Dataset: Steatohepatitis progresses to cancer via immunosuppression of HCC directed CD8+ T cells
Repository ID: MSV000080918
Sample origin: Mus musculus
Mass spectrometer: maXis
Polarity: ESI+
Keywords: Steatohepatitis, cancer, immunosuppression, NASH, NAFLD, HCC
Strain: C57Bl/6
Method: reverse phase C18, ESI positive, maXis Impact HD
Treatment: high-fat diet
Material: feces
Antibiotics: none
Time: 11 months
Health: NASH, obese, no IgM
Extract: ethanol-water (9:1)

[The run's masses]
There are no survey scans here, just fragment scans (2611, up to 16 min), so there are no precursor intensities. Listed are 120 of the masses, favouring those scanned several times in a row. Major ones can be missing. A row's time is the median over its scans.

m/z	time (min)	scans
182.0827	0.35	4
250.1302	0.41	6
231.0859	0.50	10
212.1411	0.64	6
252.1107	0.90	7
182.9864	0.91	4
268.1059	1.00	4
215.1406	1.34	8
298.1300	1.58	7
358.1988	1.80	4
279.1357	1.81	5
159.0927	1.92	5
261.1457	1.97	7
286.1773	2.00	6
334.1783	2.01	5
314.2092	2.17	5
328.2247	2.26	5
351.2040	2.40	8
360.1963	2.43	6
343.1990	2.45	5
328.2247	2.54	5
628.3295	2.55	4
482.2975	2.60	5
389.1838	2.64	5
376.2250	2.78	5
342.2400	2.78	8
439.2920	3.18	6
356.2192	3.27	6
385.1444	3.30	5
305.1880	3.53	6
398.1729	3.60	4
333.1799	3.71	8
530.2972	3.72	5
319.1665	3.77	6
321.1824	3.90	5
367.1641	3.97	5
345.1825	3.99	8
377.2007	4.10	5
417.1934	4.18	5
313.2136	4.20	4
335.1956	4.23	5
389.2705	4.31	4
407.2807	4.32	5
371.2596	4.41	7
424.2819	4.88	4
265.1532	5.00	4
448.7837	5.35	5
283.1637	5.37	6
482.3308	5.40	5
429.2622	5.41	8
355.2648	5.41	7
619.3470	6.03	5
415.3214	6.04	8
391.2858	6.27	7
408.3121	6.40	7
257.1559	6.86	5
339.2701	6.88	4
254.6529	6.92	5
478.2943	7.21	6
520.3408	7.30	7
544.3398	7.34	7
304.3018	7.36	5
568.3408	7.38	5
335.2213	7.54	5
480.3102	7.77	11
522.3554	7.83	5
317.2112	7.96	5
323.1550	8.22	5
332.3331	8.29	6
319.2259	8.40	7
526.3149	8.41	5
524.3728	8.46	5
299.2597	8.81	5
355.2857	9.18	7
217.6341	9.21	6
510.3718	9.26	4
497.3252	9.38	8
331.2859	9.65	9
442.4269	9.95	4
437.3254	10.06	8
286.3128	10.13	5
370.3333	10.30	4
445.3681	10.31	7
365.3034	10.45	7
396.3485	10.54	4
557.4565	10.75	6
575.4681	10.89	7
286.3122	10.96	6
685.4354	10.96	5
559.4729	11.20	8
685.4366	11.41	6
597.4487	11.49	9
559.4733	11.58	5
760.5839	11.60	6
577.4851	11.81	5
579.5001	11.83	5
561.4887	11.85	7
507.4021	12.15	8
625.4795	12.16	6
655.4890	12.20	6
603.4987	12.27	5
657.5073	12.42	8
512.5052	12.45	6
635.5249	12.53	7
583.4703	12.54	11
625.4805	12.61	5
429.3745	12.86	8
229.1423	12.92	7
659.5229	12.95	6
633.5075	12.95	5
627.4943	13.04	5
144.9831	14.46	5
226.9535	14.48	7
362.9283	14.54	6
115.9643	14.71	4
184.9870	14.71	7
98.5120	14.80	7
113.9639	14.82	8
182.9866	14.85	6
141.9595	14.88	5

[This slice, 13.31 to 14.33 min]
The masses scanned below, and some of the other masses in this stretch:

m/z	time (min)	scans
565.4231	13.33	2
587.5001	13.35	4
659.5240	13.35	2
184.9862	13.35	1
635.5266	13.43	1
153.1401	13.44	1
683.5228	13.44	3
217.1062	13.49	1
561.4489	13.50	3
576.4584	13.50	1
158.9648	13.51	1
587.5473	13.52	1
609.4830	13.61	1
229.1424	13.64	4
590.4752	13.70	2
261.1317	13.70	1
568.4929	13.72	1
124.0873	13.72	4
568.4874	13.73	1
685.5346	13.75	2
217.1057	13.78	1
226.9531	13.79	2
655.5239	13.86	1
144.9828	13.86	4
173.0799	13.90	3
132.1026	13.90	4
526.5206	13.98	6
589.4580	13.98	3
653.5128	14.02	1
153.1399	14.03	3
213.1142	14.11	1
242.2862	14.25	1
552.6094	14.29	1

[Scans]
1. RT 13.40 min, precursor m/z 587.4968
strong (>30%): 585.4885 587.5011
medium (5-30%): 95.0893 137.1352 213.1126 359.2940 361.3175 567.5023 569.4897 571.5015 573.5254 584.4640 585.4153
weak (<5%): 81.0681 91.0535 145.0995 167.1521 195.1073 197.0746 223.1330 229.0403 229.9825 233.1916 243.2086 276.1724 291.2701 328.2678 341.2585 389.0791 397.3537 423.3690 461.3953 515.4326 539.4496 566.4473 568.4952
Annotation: Mass differences fit H2O to 569.4897. Ion formula probably C36H68NaO4+. This scan alone may not settle the call.

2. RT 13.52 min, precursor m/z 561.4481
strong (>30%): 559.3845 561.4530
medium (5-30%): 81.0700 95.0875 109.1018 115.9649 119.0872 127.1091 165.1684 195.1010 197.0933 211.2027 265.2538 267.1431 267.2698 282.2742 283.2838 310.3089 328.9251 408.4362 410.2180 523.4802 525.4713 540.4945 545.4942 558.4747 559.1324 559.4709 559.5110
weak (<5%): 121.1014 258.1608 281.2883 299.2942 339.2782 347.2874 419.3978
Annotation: Mass differences fit HCl to 525.4713. Fragments with one fitting formula: 95.0875 C7H11+. No confident formula. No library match.

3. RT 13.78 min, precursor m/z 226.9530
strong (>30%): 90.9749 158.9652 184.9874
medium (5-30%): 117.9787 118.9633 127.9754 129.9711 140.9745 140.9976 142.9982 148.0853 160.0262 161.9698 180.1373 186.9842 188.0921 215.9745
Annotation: Likely salt cluster ion. Estimated probability 0.80.

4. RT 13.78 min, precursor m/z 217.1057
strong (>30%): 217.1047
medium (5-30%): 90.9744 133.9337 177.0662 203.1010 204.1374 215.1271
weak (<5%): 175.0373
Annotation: Likely inorganic or metal-containing ion. This scan alone may not settle the call. Estimated probability 0.78.

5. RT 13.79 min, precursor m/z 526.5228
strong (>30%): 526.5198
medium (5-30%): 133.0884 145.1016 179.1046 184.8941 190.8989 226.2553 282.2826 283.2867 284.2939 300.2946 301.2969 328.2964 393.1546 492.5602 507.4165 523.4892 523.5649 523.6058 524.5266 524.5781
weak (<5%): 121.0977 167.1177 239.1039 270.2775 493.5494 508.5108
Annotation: Mass differences fit H2O to 508.5108. Ion formula probably C33H68NO3+. This scan alone may not settle the call.

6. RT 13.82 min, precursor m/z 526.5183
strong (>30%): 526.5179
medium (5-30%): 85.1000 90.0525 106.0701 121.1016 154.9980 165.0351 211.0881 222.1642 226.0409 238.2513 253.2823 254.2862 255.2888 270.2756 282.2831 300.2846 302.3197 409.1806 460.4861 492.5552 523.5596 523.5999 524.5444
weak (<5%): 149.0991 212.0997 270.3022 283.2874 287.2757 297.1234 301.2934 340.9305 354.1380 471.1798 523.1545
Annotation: Ion formula probably C33H68NO3+. This scan alone may not settle the call.

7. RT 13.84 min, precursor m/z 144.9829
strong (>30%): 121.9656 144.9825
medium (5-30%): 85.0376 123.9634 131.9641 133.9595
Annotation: Likely inorganic or metal-containing ion. Estimated probability 0.80.

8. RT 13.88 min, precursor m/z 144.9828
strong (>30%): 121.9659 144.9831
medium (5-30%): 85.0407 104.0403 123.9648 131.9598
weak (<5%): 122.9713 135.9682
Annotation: Ion formula probably C5H2N2NaS+. This scan alone may not settle the call. Much of the strong signal is not assigned to this ion.

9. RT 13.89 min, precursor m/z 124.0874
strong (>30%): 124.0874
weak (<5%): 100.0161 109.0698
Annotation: Composition C6H10N3+; not identified further. This scan alone may not settle the call.

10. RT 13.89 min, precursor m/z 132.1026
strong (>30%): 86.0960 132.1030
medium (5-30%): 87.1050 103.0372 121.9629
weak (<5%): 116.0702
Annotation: Mass differences fit CH2O2 to 86.0960. Fragments: 116.0702 C5H10NO2+, 86.0960 C5H12N+. Tentatively Leucine, CC(C)CC(N)C(=O)O or a related isomer (C6H13NO2, [M+H]+). Estimated probability 0.62.

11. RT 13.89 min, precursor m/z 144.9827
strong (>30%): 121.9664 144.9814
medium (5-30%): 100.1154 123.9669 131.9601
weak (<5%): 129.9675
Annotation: Likely inorganic or metal-containing ion. Estimated probability 0.80.

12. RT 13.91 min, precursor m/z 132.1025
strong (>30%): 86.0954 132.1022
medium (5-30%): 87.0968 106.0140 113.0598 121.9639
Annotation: Tentatively Leucine, CC(C)CC(N)C(=O)O or a related isomer (C6H13NO2, [M+H]+). This scan alone may not settle the call. Estimated probability 0.59.

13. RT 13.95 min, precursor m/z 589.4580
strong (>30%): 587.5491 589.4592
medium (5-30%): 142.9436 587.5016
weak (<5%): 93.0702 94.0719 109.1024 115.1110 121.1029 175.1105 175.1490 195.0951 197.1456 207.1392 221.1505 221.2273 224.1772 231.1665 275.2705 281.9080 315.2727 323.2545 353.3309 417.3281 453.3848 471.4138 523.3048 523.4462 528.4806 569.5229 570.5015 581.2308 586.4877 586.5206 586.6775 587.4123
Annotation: Fragments with one fitting formula: 121.1029 C9H13+, 109.1024 C8H13+. No confident formula. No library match.

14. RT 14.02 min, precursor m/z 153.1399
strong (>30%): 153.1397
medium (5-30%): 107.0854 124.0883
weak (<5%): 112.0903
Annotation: Ion formula probably C9H17N2+. This scan alone may not settle the call.

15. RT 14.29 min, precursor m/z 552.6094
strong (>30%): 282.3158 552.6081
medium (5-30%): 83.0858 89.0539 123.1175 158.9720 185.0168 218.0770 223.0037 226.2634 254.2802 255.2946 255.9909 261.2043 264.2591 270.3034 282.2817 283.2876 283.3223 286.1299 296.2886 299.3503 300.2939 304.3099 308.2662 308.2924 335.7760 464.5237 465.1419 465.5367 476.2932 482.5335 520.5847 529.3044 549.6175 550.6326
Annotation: Mass differences fit CH4O to 520.5847. Fragments with one fitting formula: 83.0858 C6H11+. No confident formula. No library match.

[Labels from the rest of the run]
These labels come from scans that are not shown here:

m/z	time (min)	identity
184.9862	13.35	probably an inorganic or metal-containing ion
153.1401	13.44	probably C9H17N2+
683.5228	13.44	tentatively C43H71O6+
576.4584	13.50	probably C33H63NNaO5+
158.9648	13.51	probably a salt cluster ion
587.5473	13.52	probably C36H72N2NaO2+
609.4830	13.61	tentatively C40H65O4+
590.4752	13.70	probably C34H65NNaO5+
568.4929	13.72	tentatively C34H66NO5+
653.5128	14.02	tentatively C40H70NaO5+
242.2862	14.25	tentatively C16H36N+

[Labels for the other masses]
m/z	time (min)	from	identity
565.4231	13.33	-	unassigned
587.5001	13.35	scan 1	tentatively C36H68NaO4+
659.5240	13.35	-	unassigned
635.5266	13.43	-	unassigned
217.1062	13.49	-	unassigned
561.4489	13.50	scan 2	unassigned
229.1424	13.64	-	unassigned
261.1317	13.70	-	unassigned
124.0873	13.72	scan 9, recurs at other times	probably C6H10N3+ (perhaps background, or a peak's tail)
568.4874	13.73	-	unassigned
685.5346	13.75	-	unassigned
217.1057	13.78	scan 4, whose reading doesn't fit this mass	unassigned
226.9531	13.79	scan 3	probably a salt cluster ion
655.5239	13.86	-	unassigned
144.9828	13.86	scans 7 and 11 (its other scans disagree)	probably an inorganic or metal-containing ion
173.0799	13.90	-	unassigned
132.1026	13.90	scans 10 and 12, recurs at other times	tentatively Leucine or an isomer, C6H13NO2 [M+H]+ (perhaps background, or a peak's tail)
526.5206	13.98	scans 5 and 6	tentatively C33H68NO3+
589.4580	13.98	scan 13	unassigned
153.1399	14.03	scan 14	tentatively C9H17N2+
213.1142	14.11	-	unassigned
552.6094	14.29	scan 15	unassigned